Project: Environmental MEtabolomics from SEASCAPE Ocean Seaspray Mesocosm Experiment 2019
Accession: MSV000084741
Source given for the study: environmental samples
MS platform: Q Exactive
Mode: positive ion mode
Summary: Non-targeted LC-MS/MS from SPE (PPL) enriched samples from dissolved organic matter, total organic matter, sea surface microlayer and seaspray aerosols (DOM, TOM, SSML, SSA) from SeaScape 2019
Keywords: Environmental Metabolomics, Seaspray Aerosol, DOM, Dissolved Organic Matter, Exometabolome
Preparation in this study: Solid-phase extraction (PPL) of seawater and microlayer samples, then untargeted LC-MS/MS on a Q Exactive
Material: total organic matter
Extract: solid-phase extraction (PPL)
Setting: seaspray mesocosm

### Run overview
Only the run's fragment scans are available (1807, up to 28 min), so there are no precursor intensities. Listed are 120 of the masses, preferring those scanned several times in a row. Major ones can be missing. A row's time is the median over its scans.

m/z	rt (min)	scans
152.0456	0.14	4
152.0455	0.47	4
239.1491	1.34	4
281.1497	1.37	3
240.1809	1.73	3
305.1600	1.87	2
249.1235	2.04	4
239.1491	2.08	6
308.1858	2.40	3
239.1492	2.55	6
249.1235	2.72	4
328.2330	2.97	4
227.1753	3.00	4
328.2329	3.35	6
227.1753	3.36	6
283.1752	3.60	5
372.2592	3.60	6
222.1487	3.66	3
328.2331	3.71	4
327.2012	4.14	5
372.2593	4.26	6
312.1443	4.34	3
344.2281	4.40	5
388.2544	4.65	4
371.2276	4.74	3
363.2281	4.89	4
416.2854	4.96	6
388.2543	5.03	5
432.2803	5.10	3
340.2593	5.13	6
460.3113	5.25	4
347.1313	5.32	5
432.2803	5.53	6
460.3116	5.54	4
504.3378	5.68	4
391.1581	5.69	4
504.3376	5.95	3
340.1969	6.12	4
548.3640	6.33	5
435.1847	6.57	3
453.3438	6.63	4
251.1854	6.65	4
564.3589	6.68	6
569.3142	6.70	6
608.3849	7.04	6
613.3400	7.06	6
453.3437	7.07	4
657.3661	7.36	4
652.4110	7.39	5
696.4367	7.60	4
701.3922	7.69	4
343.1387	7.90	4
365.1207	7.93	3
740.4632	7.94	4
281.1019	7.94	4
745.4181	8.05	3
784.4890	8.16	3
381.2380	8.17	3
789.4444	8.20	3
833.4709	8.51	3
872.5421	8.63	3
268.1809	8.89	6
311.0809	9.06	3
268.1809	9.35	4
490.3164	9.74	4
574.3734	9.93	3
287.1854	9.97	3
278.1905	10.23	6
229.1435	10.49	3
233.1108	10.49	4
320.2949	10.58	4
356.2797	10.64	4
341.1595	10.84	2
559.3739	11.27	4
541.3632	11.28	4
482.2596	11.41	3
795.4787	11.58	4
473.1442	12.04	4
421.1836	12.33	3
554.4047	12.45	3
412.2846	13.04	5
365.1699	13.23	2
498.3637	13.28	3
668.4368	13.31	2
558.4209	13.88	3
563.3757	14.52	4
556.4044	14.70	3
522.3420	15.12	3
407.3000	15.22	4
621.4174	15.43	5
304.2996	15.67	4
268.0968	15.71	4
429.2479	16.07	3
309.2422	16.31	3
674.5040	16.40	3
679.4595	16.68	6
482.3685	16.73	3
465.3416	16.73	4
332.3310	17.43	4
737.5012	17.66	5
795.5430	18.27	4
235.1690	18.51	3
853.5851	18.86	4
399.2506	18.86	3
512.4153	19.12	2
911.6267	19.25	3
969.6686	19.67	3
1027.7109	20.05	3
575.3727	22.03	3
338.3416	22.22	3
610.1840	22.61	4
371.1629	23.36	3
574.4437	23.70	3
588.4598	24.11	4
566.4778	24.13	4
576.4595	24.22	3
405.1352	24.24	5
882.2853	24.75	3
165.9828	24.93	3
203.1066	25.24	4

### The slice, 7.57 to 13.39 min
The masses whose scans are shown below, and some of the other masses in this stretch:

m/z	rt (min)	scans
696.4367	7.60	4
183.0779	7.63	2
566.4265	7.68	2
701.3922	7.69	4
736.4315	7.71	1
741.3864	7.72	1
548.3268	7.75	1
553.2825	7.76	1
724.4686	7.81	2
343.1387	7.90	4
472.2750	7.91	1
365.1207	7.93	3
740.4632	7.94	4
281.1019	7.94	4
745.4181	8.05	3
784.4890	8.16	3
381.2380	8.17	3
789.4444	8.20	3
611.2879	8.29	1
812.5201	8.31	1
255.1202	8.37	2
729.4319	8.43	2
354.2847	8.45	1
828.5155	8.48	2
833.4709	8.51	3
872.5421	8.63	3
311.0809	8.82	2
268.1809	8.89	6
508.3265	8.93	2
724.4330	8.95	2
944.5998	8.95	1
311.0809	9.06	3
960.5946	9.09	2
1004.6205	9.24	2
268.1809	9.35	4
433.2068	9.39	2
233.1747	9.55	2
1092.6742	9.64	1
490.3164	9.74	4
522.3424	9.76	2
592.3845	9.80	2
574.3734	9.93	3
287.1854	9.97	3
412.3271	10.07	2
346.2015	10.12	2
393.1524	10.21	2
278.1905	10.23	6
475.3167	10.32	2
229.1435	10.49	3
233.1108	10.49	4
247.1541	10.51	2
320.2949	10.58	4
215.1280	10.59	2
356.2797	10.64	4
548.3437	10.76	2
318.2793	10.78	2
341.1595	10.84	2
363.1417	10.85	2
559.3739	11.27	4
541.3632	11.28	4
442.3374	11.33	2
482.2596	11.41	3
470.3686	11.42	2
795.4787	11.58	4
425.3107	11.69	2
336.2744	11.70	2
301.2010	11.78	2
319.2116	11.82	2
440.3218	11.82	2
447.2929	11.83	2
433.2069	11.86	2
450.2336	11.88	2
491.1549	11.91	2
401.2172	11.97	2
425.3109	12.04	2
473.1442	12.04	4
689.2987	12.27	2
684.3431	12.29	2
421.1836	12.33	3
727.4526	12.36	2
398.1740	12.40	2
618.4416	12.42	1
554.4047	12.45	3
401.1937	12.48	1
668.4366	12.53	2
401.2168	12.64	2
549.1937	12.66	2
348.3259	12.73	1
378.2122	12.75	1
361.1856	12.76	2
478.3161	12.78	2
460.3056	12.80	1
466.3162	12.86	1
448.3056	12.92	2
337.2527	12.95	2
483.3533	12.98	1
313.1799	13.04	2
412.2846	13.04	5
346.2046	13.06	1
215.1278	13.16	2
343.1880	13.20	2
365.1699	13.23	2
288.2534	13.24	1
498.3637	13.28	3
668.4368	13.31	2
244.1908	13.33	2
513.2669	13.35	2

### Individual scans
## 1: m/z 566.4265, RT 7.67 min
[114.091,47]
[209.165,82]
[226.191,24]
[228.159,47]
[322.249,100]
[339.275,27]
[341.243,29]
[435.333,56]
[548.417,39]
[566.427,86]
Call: Tentative composition C30H56N5O5+. Confidence 0.64.
Structure candidates for C30H55N5O5 [M+H]+, most likely first: O=C1CCCCCNC(=O)CCCCCNC(=O)CCCCCNC(=O)CCCCCNC(=O)CCCCCN1: 11%; N#CCCCCCNC(=O)CCCCCNC(=O)CCCCCNC(=O)CCCCCNC(=O)CCCCCO (in silico): 7%; none of these: 82%
Annotated peaks: 114.091: C6H12NO+; 209.165: C12H21N2O+; 226.191: C12H24N3O+; 228.159: C12H22NO3+; 322.249: C18H32N3O2+; 339.275: C18H35N4O2+; 341.243: C18H33N2O4+; 435.333: C24H43N4O3+; 548.417: C30H54N5O4+ (H2O lost); 566.427: precursor

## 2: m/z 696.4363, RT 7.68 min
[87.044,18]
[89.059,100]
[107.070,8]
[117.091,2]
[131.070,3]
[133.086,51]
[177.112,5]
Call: Likely HO-PEG15-OH, OCCOCCOCCOCCOCCOCCOCCOCCOCCOCCOCCOCCOCCOCCOCCO (C30H62O16, [M+NH4]+). Confidence 0.89. Class: Organooxygen compounds.
Structure candidates for C30H62O16 [M+NH4]+, most likely first: HO-PEG15-OH, OCCOCCOCCOCCOCCOCCOCCOCCOCCOCCOCCOCCOCCOCCOCCO: 89%; none of these: 11%
Annotated peaks: 87.044: C4H7O2+; 89.059: C4H9O2+; 107.070: C4H11O3+; 133.086: C6H13O3+; 177.112: C8H17O4+

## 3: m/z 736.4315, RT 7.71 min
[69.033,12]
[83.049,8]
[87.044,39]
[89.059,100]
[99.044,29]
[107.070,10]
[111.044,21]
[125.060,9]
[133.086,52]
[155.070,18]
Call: Ion C32H66NO17+, likely [M+NH4]+ of C32H62O17; structure open. Confidence 0.88.
Structure candidates for C32H62O17 [M+NH4]+, most likely first: OCCOCCOCCOCCOCCOCCOCCOC1COC2C(OCCOCCOCCOCCOCCOCCO)COC12 (in silico): 12%; none of these: 88%
Annotated peaks: 69.033: C4H5O+; 83.049: C5H7O+; 87.044: C4H7O2+; 89.059: C4H9O2+; 99.044: C5H7O2+; 107.070: C4H11O3+; 111.044: C6H7O2+; 125.060: C7H9O2+; 133.086: C6H13O3+; 155.070: C8H11O3+

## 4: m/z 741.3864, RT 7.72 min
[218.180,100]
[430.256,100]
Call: Comes out with scan 3, and the two masses fit one molecule, C32H62O17, as [M+NH4]+ there and [M+Na]+ here. That would make the ion C32H62NaO17+.

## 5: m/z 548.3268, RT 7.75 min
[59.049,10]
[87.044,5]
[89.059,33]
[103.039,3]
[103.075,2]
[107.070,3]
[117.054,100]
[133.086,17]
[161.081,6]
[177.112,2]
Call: Likely COC(=O)COCCOCCOCCOCCOCCOCCOCCOCCOCCOCCO (C23H46O13, [M+NH4]+). Confidence 0.73. Class: Carboxylic acids and derivatives.
Structure candidates for C23H46O13 [M+NH4]+, most likely first: COC(=O)COCCOCCOCCOCCOCCOCCOCCOCCOCCOCCO: 73%; O=C(O)CCOCCOCCOCCOCCOCCOCCOCCOCCOCCOCCO: 4%; none of these: 23%
Annotated peaks: 59.049: C3H7O+; 87.044: C4H7O2+; 89.059: C4H9O2+; 117.054: C5H9O3+; 133.086: C6H13O3+; 161.081: C7H13O4+

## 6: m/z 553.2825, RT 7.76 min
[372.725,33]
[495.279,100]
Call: Elutes with scan 5, and the two masses fit one molecule, C23H46O13, as [M+NH4]+ there and [M+Na]+ here. Tentatively COC(=O)COCCOCCOCCOCCOCCOCCOCCOCCOCCOCCO (C23H46O13, [M+Na]+). Confidence 0.69. Class: Carboxylic acids and derivatives. Another ion of the same compound would help confirm this.
Annotated peaks: 495.279: C23H43O11+

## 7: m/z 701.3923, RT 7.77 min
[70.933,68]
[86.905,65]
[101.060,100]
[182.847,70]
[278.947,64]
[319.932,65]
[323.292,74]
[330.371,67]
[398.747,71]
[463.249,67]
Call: Composition C30H62NaO16+; not identified further. Another ion of the same compound would help confirm this.

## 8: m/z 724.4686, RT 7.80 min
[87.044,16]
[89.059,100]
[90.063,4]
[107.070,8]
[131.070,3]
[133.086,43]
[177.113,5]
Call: Tentative composition C32H70NO16+. Confidence 0.59.
Structure candidates for C32H66O16 [M+NH4]+, most likely first: OCCOCCOCCOCCOCCOCCOCCOCCCCOCCOCCOCCOCCOCCOCCOCCO (in silico): 11%; CCOCCOCCOCCOCCOCCOCCOCCOCCOCCOCCOCCOCCOCCOCCOCCO: 4%; none of these: 85%
Annotated peaks: 87.044: C4H7O2+; 89.059: C4H9O2+; 107.070: C4H11O3+; 133.086: C6H13O3+; 177.113: C8H17O4+

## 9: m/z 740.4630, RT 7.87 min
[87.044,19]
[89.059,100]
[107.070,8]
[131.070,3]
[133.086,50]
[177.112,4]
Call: Likely HO-PEG16-OH, OCCOCCOCCOCCOCCOCCOCCOCCOCCOCCOCCOCCOCCOCCOCCOCCO (C32H66O17, [M+NH4]+). Confidence 0.84. Class: Organooxygen compounds.
Structure candidates for C32H66O17 [M+NH4]+, most likely first: HO-PEG16-OH, OCCOCCOCCOCCOCCOCCOCCOCCOCCOCCOCCOCCOCCOCCOCCOCCO: 84%; none of these: 16%
Annotated peaks: 87.044: C4H7O2+; 89.059: C4H9O2+; 107.070: C4H11O3+; 133.086: C6H13O3+

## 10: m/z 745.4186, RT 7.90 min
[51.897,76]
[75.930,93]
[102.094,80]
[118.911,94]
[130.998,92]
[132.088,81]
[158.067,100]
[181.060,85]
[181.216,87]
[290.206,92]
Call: Tentative composition C32H66NaO17+. Another ion of the same compound would help confirm this.

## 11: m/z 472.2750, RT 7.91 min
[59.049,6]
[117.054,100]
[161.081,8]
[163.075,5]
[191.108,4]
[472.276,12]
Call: Ion C20H42NO11+, likely [M+NH4]+ of C20H38O11; structure open. Confidence 0.85.
Structure candidates for C20H38O11 [M+NH4]+, most likely first: CCOC(=O)CCOCCOCCOCCOCCOCCOCCOCC(=O)OC: 39%; COC(=O)CCOCCOCCOCCOCCOCCOCCOCCC(=O)OC: 3%; none of these: 58%
Annotated peaks: 59.049: C3H7O+; 117.054: C5H9O3+; 161.081: C7H13O4+; 163.075: C10H11O2+; 472.276: precursor

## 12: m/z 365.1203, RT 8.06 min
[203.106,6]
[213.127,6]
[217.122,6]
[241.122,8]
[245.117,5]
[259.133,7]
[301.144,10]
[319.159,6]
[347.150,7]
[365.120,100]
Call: Tentative composition C16H22NaO8+. This scan alone may not settle the call. Confidence 0.82.
Annotated peaks: 203.106: C13H15O2+; 213.127: C15H17O+; 217.122: C14H17O2+; 245.117: C15H17O3+; 365.120: precursor

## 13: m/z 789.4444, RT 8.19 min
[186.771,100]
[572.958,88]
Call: Composition C34H70NaO18+; not identified further. Another ion of the same compound would help confirm this.

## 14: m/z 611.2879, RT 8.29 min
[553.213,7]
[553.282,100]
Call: Ion C25H48NaO15+, likely [M+Na]+ of C25H48O15; structure open. Another ion of the same compound would help confirm this. Confidence 0.85.
Annotated peaks: 553.282: C23H46NaO13+ (C2H2O2 lost)

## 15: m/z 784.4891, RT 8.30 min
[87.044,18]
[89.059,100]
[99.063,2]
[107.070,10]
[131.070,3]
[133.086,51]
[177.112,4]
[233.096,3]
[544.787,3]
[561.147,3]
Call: Likely HO-PEG17-OH, OCCOCCOCCOCCOCCOCCOCCOCCOCCOCCOCCOCCOCCOCCOCCOCCOCCO (C34H70O18, [M+NH4]+). Confidence 0.86. Class: Organooxygen compounds.
Structure candidates for C34H70O18 [M+NH4]+, most likely first: HO-PEG17-OH, OCCOCCOCCOCCOCCOCCOCCOCCOCCOCCOCCOCCOCCOCCOCCOCCOCCO: 86%; none of these: 14%
Annotated peaks: 87.044: C4H7O2+; 89.059: C4H9O2+; 107.070: C4H11O3+; 133.086: C6H13O3+; 177.112: C8H17O4+

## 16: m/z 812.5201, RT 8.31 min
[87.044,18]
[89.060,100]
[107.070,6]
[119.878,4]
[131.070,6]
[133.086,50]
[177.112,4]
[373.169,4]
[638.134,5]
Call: Ion C36H78NO18+, likely [M+NH4]+ of C36H74O18; structure open. Confidence 0.89. Class: Organooxygen compounds.
Annotated peaks: 87.044: C4H7O2+; 89.060: C4H9O2+; 107.070: C4H11O3+; 131.070: C6H11O3+; 133.086: C6H13O3+; 177.112: C8H17O4+

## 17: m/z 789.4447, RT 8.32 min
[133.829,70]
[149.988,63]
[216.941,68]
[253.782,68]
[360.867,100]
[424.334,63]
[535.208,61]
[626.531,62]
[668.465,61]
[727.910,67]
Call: Comes out with scan 15, and together they fit one molecule, C34H70O18, as [M+NH4]+ there and [M+Na]+ here. The ion is then C34H70NaO18+.

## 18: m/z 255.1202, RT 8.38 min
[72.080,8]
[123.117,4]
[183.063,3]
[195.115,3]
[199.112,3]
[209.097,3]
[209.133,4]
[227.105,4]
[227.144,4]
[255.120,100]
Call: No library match. No formula scored well. Small ions: 123.117 C9H15+, 72.080 C4H10N+.

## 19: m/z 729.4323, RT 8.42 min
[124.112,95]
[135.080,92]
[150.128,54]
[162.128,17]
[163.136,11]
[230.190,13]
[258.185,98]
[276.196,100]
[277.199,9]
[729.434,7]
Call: Tentative composition C40H61N2O10+. Confidence 0.56.
Annotated peaks: 124.112: C8H14N+; 135.080: C9H11O+; 150.128: C10H16N+; 162.128: C11H16N+; 163.136: C11H17N+•; 230.190: C16H24N+; 258.185: C17H24NO+; 276.196: C17H26NO2+; 729.434: precursor

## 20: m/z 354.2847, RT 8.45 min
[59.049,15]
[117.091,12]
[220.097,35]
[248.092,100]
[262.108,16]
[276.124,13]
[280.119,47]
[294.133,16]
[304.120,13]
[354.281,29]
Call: Ion C17H40NO6+, likely [M+NH4]+ of C17H36O6; structure open. Some main peaks are unassigned, so the spectrum may be mixed.

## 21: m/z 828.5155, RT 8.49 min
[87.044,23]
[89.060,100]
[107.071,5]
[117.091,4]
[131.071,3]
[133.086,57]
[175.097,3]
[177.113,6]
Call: Likely OCCOCCOCCOCCOCCOCCOCCOCCOCCOCCOCCOCCOCCOCCOCCOCCOCCOCCO (C36H74O19, [M+NH4]+). Confidence 0.70. Class: Organooxygen compounds.
Structure candidates for C36H74O19 [M+NH4]+, most likely first: OCCOCCOCCOCCOCCOCCOCCOCCOCCOCCOCCOCCOCCOCCOCCOCCOCCOCCO: 70%; none of these: 30%
Annotated peaks: 87.044: C4H7O2+; 89.060: C4H9O2+; 107.071: C4H11O3+; 117.091: C6H13O2+; 133.086: C6H13O3+; 177.113: C8H17O4+

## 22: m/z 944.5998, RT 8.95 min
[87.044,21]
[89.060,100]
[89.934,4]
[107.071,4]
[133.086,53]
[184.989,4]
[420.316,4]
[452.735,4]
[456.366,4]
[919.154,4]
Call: Tentative composition C42H90NO21+. Confidence 0.61.
Annotated peaks: 87.044: C4H7O2+; 89.060: C4H9O2+; 107.071: C4H11O3+; 133.086: C6H13O3+

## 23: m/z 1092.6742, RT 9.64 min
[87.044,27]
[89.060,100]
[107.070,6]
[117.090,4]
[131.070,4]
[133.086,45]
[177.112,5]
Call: Likely OCCOCCOCCOCCOCCOCCOCCOCCOCCOCCOCCOCCOCCOCCOCCOCCOCCOCCOCCOCCOCCOCCOCCOCCO (C48H98O25, [M+NH4]+). Confidence 0.71.
Structure candidates for C48H98O25 [M+NH4]+, most likely first: OCCOCCOCCOCCOCCOCCOCCOCCOCCOCCOCCOCCOCCOCCOCCOCCOCCOCCOCCOCCOCCOCCOCCOCCO: 71%; none of these: 29%
Annotated peaks: 87.044: C4H7O2+; 89.060: C4H9O2+; 107.070: C4H11O3+; 131.070: C6H11O3+; 133.086: C6H13O3+; 177.112: C8H17O4+

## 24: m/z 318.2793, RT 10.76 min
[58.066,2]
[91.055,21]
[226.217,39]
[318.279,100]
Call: Ion C21H36NO+, likely [M]+ of C21H36NO; structure open. Confidence 0.88. Class: Benzene and substituted derivatives.
Structure candidates for C21H36NO [M]+, most likely first: CC(=O)CCCCCCCCCC[N+](C)(C)Cc1ccccc1 (in silico): 23%; none of these: 77%
Annotated peaks: 58.066: C3H8N+; 226.217: C14H28NO+ (C7H8 lost); 318.279: precursor

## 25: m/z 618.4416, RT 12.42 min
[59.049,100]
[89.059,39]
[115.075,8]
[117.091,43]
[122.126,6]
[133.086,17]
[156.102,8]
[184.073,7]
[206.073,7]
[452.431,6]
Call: Ion C29H64NO12+, likely [M+NH4]+ of C29H60O12; structure open. Confidence 0.91. Class: Organooxygen compounds.
Structure candidates for C29H60O12 [M+NH4]+, most likely first: CC(CO)OCC(C)OCC(C)OCC(C)OCC(C)OCC(C)OCC(C)OCCOCCOCCOCCO (in silico): 16%; none of these: 84%
Annotated peaks: 59.049: C3H7O+; 89.059: C4H9O2+; 115.075: C6H11O2+; 117.091: C6H13O2+; 133.086: C6H13O3+; 156.102: C8H14NO2+

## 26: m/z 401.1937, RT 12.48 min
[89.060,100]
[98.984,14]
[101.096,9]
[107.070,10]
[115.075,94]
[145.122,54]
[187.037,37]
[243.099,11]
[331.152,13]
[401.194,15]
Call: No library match. Formula candidates: C21H30NaO6+, score 0.18. Small ions: 145.122 C8H17O2+, 115.075 C6H11O2+, 107.070 C4H11O3+, 101.096 C6H13O+, 89.060 C4H9O2+.

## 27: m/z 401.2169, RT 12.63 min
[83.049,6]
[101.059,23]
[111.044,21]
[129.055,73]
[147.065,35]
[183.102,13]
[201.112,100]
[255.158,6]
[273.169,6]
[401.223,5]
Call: Composition C20H33O8+; not identified further. Confidence 1.00. Class: Carboxylic acids and derivatives.
Annotated peaks: 83.049: C5H7O+; 101.059: C5H9O2+; 111.044: C6H7O2+; 129.055: C6H9O3+; 147.065: C6H11O4+; 183.102: C10H15O3+; 201.112: C10H17O4+; 255.158: C14H23O4+; 273.169: C14H25O5+

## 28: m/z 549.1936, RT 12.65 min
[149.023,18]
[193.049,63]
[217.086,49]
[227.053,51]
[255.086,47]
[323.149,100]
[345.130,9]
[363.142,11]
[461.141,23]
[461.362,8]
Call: Ion C25H34NaO12+, likely [M+Na]+ of C25H34O12; structure open. Confidence 0.91.
Annotated peaks: 149.023: C8H5O3+; 193.049: C10H9O4+; 217.086: C13H13O3+; 227.053: C8H12NaO6+; 255.086: C12H15O6+; 323.149: C17H23O6+; 345.130: C17H22NaO6+; 461.141: C21H26NaO10+ (C4H8O2 lost)

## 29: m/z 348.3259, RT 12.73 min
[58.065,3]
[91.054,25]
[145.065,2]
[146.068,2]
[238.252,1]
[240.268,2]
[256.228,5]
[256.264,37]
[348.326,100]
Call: Composition C23H42NO+; not identified further. Confidence 1.00. Class: Benzene and substituted derivatives.
Annotated peaks: 58.065: C3H8N+; 91.054: C7H7+; 240.268: C16H34N+; 256.264: C16H34NO+ (C7H8 lost); 348.326: precursor

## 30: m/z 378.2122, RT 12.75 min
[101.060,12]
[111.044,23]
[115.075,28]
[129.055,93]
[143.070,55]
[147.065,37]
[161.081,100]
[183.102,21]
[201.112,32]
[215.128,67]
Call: Ion C17H32NO8+, likely [M+NH4]+ of C17H28O8; structure open. Confidence 0.99. Class: Carboxylic acids and derivatives.
Structure candidates for C17H28O8 [M+NH4]+, most likely first: COC(=O)CCCCC(=O)OCCCCOC(=O)CCCCC(=O)O (in silico): 7%; O=C(O)CCCCCC(=O)OCCCCOC(=O)CCCCC(=O)O (in silico): 4%; none of these: 89%
Annotated peaks: 101.060: C5H9O2+; 111.044: C6H7O2+; 115.075: C6H11O2+; 129.055: C6H9O3+; 143.070: C7H11O3+; 147.065: C6H11O4+; 161.081: C7H13O4+; 183.102: C10H15O3+; 201.112: C10H17O4+; 215.128: C11H19O4+

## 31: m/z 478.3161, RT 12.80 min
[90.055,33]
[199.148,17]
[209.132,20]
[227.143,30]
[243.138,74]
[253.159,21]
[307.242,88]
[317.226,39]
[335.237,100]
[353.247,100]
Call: Ion C27H44NO6+, likely [M+H]+ of C27H43NO6; structure open. Confidence 0.98. Class: Steroids and steroid derivatives.
Structure candidates for C27H43NO6 [M+H]+, most likely first: CC(NC(=O)CCC(C)C1CCC2C3C(O)CC4CC(O)CCC4(C)C3CC(=O)C12C)C(=O)O (in silico): 12%; none of these: 88%
Annotated peaks: 90.055: C3H8NO2+; 199.148: C15H19+; 209.132: C16H17+; 227.143: C16H19O+; 243.138: C16H19O2+; 253.159: C18H21O+; 317.226: C24H29+; 335.237: C24H31O+; 353.247: C24H33O2+

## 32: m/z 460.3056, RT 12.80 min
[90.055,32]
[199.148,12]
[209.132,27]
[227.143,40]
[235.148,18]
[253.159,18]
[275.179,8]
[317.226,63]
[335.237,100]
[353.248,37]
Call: Appears at about the same time as scan 31, and together they fit one molecule, C27H43NO6, as [M+H]+ there and [M+H-H2O]+ here. That would make the ion C27H42NO5+.
Annotated peaks: 90.055: C3H8NO2+; 199.148: C15H19+; 209.132: C16H17+; 227.143: C16H19O+; 235.148: C18H19+; 317.226: C24H29+; 335.237: C24H31O+; 353.248: C24H33O2+

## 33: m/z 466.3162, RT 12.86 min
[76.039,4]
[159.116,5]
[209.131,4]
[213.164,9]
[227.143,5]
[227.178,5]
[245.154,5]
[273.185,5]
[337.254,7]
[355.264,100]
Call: Composition C26H44NO6+; not identified further. Confidence 1.00. Class: Steroids and steroid derivatives.
Annotated peaks: 76.039: C2H6NO2+; 159.116: C12H15+; 209.131: C16H17+; 213.164: C16H21+; 227.143: C16H19O+; 245.154: C16H21O2+; 273.185: C18H25O2+; 355.264: C24H35O2+

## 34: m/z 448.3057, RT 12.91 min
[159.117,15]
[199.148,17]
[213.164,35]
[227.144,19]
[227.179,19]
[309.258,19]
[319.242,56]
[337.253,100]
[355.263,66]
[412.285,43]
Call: Composition C26H42NO5+; not identified further. Confidence 1.00. Class: Steroids and steroid derivatives.
Annotated peaks: 159.117: C12H15+; 199.148: C15H19+; 213.164: C16H21+; 227.179: C17H23+; 309.258: C23H33+; 319.242: C24H31+; 337.253: C24H33O+; 355.263: C24H35O2+ (C2H7NO3 lost); 412.285: C26H38NO3+ (2 H2O lost)

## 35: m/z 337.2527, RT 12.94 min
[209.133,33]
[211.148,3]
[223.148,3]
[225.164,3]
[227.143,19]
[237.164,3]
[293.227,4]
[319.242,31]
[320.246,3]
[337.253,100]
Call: Tentative composition C24H33O+. Confidence 0.84.
Annotated peaks: 209.133: C16H17+; 211.148: C16H19+; 223.148: C17H19+; 225.164: C17H21+; 227.143: C16H19O+; 237.164: C18H21+; 293.227: C22H29+ (C2H4O lost); 319.242: C24H31+ (H2O lost); 337.253: precursor

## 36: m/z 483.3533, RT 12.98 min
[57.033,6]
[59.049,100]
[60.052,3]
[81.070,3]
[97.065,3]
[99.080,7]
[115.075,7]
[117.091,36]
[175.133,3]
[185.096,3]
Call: Level 2: PPG (8) | C24H50O9 | [M+H]+ | CC(O)COC(C)COC(C)COC(C)COC(C)COC(C)COC(C)COC(C)CO No standard was run, so an isomer is possible. (Organooxygen compounds).
Annotated peaks: 57.033: C3H5O+; 59.049: C3H7O+; 99.080: C6H11O+; 115.075: C6H11O2+; 117.091: C6H13O2+; 175.133: C9H19O3+

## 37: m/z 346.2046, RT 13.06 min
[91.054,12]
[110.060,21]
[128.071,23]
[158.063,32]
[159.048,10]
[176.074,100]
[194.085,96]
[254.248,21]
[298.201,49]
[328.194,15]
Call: Tentative composition C17H32NO4S+. Confidence 0.87.
Annotated peaks: 91.054: C7H7+; 110.060: C6H8NO+; 128.071: C6H10NO2+; 158.063: C7H12NOS+; 159.048: C7H11O2S+; 176.074: C7H14NO2S+; 194.085: C7H16NO3S+; 254.248: C16H32NO+ (CO3S lost); 298.201: C16H28NO4+ (CH4S lost); 328.194: C17H30NO3S+ (H2O lost)

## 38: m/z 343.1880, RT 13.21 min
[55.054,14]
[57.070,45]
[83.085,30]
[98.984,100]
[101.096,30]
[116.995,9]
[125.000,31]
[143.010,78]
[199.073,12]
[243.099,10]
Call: Ion C14H32O7P+, likely [M+H]+ of C14H31O7P; structure open. Confidence 0.97. Class: Organic phosphoric acids and derivatives.
Annotated peaks: 55.054: C4H7+; 57.070: C4H9+; 83.085: C6H11+; 98.984: H4O4P+; 101.096: C6H13O+; 125.000: C2H6O4P+; 143.010: C2H8O5P+; 199.073: C6H16O5P+; 243.099: C8H20O6P+

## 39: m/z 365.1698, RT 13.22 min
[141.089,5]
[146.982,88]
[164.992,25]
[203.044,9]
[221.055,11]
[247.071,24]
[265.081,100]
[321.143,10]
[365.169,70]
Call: Comes out with scan 38, and together they fit one molecule, C14H31O7P, as [M+H]+ there and [M+Na]+ here. Likely bis(2-butoxyethyl) 2-hydroxyethyl phosphate, CCCCOCCOP(=O)(OCCO)OCCOCCCC (C14H31O7P, [M+Na]+). Confidence 0.74. Class: Organic phosphoric acids and derivatives.
Structure candidates for C14H31O7P [M+Na]+, most likely first: bis(2-butoxyethyl) 2-hydroxyethyl phosphate, CCCCOCCOP(=O)(OCCO)OCCOCCCC: 74%; none of these: 26%
Annotated peaks: 141.089: C6H14NaO2+; 146.982: C2H5NaO4P+; 164.992: C2H7NaO5P+; 203.044: C6H13NaO4P+; 221.055: C6H15NaO5P+; 247.071: C8H17NaO5P+; 265.081: C8H19NaO6P+; 321.143: C12H27NaO6P+ (C2H4O lost); 365.169: precursor

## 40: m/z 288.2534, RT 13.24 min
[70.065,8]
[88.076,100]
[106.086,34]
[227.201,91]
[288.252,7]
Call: Level 2: Lauryl diethanolamide | C16H33NO3 | [M+H]+ | CCCCCCCCCCCC(=O)N(CCO)CCO Branching and double-bond position are not determined by this spectrum. Belongs to Lipids and lipid-like molecules / Fatty Acyls.
Annotated peaks: 70.065: C4H8N+; 88.076: C4H10NO+; 106.086: C4H12NO2+; 227.201: C14H27O2+ (C2H7NO lost); 288.252: precursor

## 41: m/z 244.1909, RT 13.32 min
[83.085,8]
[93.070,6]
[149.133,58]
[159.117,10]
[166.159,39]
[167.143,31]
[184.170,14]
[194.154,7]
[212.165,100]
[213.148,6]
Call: Ion C13H26NO3+, likely [M+H]+ of C13H25NO3; structure open. Confidence 1.00. Class: Fatty Acyls.
Annotated peaks: 83.085: C6H11+; 93.070: C7H9+; 149.133: C11H17+; 159.117: C12H15+; 166.159: C11H20N+ (C2H6O3 lost); 167.143: C11H19O+ (C2H7NO2 lost); 184.170: C11H22NO+ (C2H4O2 lost); 194.154: C12H20NO+; 212.165: C12H22NO2+ (CH4O lost); 213.148: C12H21O3+ (CH5N lost)

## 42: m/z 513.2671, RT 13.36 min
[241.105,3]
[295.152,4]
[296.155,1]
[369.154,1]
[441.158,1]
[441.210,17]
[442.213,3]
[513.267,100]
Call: Ion C24H42NaO10+, likely [M+Na]+ of C24H42O10; structure open. Confidence 0.98.
Structure candidates for C24H42O10 [M+Na]+, most likely first: O=C(CCCCC(=O)OCCCCOC(=O)CCCCC(=O)OCCCCO)OCCCCO: 14%; none of these: 86%
Annotated peaks: 241.105: C10H18NaO5+; 295.152: C14H24NaO5+; 441.210: C20H34NaO9+ (C4H8O lost); 513.267: precursor

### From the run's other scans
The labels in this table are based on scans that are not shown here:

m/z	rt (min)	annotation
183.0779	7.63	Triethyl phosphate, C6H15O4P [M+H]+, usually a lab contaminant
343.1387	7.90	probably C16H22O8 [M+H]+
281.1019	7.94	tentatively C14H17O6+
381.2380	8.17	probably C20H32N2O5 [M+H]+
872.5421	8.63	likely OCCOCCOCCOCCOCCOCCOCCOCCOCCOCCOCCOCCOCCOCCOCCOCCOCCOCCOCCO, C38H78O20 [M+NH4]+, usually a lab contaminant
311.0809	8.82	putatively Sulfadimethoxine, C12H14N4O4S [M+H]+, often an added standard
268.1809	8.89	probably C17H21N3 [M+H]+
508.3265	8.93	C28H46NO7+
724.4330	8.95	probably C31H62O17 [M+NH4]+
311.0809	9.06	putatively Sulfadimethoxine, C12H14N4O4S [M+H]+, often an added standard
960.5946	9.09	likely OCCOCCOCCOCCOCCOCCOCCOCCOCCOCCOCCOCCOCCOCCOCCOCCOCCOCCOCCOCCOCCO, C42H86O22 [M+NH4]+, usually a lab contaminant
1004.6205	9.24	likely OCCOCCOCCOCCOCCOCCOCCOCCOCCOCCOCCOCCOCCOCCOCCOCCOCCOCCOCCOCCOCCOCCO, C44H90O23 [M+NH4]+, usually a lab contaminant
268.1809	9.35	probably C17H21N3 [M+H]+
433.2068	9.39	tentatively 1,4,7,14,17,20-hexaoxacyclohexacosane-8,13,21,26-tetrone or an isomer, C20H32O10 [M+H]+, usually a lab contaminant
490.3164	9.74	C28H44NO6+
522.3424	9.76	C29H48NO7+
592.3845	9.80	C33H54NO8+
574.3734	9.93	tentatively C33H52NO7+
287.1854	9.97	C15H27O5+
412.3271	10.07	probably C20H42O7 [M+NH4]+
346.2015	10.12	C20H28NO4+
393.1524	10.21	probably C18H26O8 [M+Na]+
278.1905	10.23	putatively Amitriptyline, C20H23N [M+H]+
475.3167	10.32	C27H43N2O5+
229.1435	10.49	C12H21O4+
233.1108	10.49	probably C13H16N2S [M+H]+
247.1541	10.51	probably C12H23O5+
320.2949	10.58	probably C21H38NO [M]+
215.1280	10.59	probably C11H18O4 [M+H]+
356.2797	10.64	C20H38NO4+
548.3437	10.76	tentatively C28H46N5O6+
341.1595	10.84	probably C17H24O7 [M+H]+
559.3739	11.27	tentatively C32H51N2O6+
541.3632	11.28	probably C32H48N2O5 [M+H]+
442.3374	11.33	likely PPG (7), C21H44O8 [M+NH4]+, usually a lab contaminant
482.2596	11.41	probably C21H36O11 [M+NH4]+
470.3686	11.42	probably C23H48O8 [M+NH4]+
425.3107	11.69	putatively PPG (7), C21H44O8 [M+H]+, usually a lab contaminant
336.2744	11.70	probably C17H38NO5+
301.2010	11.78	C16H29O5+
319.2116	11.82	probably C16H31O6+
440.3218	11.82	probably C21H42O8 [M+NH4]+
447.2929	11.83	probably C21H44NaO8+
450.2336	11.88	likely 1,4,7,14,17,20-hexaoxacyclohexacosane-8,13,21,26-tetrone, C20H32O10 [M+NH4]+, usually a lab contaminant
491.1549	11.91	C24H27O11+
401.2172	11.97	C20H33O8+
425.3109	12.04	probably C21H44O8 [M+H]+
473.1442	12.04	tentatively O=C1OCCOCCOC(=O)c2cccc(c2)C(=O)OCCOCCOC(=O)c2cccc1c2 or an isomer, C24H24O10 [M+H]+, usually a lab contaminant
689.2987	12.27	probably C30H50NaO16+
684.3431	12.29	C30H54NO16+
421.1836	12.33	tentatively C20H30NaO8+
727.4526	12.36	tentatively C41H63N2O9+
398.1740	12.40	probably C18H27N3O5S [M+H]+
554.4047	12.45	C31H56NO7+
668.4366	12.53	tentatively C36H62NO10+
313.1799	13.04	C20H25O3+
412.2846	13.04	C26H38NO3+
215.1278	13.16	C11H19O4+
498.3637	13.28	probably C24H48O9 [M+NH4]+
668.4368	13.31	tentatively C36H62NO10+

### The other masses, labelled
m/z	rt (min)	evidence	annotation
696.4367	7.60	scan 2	likely HO-PEG15-OH, C30H62O16 [M+NH4]+, usually a lab contaminant
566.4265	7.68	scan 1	tentatively C30H56N5O5+
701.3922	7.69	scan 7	probably C30H62NaO16+, in a PEG-type series, so probably a contaminant
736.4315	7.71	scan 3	probably C32H62O17 [M+NH4]+
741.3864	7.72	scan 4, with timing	probably [M+Na]+ of the molecule that gives 736.4315 (C32H62O17)
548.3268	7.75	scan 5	likely COC(=O)COCCOCCOCCOCCOCCOCCOCCOCCOCCOCCO, C23H46O13 [M+NH4]+, usually a lab contaminant
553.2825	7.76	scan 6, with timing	probably [M+Na]+ of the molecule that gives 548.3268 (likely COC(=O)COCCOCCOCCOCCOCCOCCOCCOCCOCCOCCO), usually a lab contaminant
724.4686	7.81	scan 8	tentatively C32H70NO16+, in a PEG-type series, so probably a contaminant
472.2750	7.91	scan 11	probably C20H38O11 [M+NH4]+
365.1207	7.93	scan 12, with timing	probably [M+Na]+ of the molecule that gives 343.1387 (C16H22O8)
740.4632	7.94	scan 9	likely HO-PEG16-OH, C32H66O17 [M+NH4]+, usually a lab contaminant
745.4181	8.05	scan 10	tentatively C32H66NaO17+, in a PEG-type series, so probably a contaminant
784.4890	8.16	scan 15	likely HO-PEG17-OH, C34H70O18 [M+NH4]+, usually a lab contaminant
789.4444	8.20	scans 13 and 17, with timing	probably [M+Na]+ of the molecule that gives 784.4890 (likely HO-PEG17-OH), usually a lab contaminant
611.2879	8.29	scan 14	probably C25H48O15 [M+Na]+
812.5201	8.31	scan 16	probably C36H74O18 [M+NH4]+
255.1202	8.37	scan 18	unknown
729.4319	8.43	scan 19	tentatively C40H61N2O10+
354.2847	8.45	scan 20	probably C17H36O6 [M+NH4]+ (the spectrum may be mixed)
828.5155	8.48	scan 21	likely OCCOCCOCCOCCOCCOCCOCCOCCOCCOCCOCCOCCOCCOCCOCCOCCOCCOCCO, C36H74O19 [M+NH4]+, usually a lab contaminant
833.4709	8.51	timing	probably [M+Na]+ of the molecule that gives 828.5155 (C36H74O19), usually a lab contaminant
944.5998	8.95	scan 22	tentatively C42H90NO21+
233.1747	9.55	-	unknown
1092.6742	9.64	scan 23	likely OCCOCCOCCOCCOCCOCCOCCOCCOCCOCCOCCOCCOCCOCCOCCOCCOCCOCCOCCOCCOCCOCCOCCOCCO, C48H98O25 [M+NH4]+, usually a lab contaminant
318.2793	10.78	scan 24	probably C21H36NO [M]+
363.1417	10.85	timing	probably [M+Na]+ of the molecule that gives 341.1595 (C17H24O7)
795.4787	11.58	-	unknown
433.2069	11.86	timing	probably [M+H]+ of the molecule that gives 450.2336 (C20H32O10), usually a lab contaminant
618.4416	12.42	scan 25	probably C29H60O12 [M+NH4]+
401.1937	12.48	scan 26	unknown
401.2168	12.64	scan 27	C20H33O8+
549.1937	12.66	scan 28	probably C25H34O12 [M+Na]+
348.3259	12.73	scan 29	C23H42NO+
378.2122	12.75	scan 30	probably C17H28O8 [M+NH4]+
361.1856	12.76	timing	probably [M+H]+ of the molecule that gives 378.2122 (C17H28O8)
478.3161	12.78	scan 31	probably C27H43NO6 [M+H]+
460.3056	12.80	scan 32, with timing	probably [M+H-H2O]+ of the molecule that gives 478.3161 (C27H43NO6)
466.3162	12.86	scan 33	C26H44NO6+
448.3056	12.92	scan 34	C26H42NO5+
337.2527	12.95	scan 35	tentatively C24H33O+
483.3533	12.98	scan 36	putatively PPG (8), C24H50O9 [M+H]+, usually a lab contaminant
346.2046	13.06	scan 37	tentatively C17H32NO4S+
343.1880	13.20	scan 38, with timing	probably [M+H]+ of the molecule that gives 365.1699 (likely bis(2-butoxyethyl) 2-hydroxyethyl phosphate), usually a lab contaminant
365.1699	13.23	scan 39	likely bis(2-butoxyethyl) 2-hydroxyethyl phosphate, C14H31O7P [M+Na]+, usually a lab contaminant
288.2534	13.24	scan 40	putatively Lauryl diethanolamide or an isomer, C16H33NO3 [M+H]+, usually a lab contaminant
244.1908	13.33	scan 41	probably C13H25NO3 [M+H]+
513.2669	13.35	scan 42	probably C24H42O10 [M+Na]+

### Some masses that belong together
- At 7.71 min, 2 masses probably come from one molecule, C32H62O17: 736.4315 [M+NH4]+ and 741.3864 [M+Na]+.
- At 7.75 min, 2 masses probably come from one molecule, likely COC(=O)COCCOCCOCCOCCOCCOCCOCCOCCOCCOCCO (C23H46O13), usually a lab contaminant: 548.3268 [M+NH4]+ and 553.2825 [M+Na]+.
- At 7.90 min, 2 masses probably come from one molecule, C16H22O8: 343.1387 [M+H]+ and 365.1207 [M+Na]+.
- At 8.16 min, 2 masses probably come from one molecule, likely HO-PEG17-OH (C34H70O18), usually a lab contaminant: 784.4890 [M+NH4]+ and 789.4444 [M+Na]+.
- At 8.48 min, 2 masses probably come from one molecule, likely OCCOCCOCCOCCOCCOCCOCCOCCOCCOCCOCCOCCOCCOCCOCCOCCOCCOCCO (C36H74O19), usually a lab contaminant: 828.5155 [M+NH4]+ and 833.4709 [M+Na]+.
- At 10.84 min, 2 masses probably come from one molecule, C17H24O7: 341.1595 [M+H]+ and 363.1417 [M+Na]+.
- At 11.88 min, 2 masses probably come from one molecule, likely 1,4,7,14,17,20-hexaoxacyclohexacosane-8,13,21,26-tetrone (C20H32O10), usually a lab contaminant: 450.2336 [M+NH4]+ and 433.2069 [M+H]+.
- At 12.75 min, 2 masses probably come from one molecule, C17H28O8: 378.2122 [M+NH4]+ and 361.1856 [M+H]+.
- At 12.78 min, 2 masses probably come from one molecule, C27H43NO6: 478.3161 [M+H]+ and 460.3056 [M+H-H2O]+.
- At 13.23 min, 2 masses probably come from one molecule, likely bis(2-butoxyethyl) 2-hydroxyethyl phosphate (C14H31O7P), usually a lab contaminant: 365.1699 [M+Na]+ and 343.1880 [M+H]+.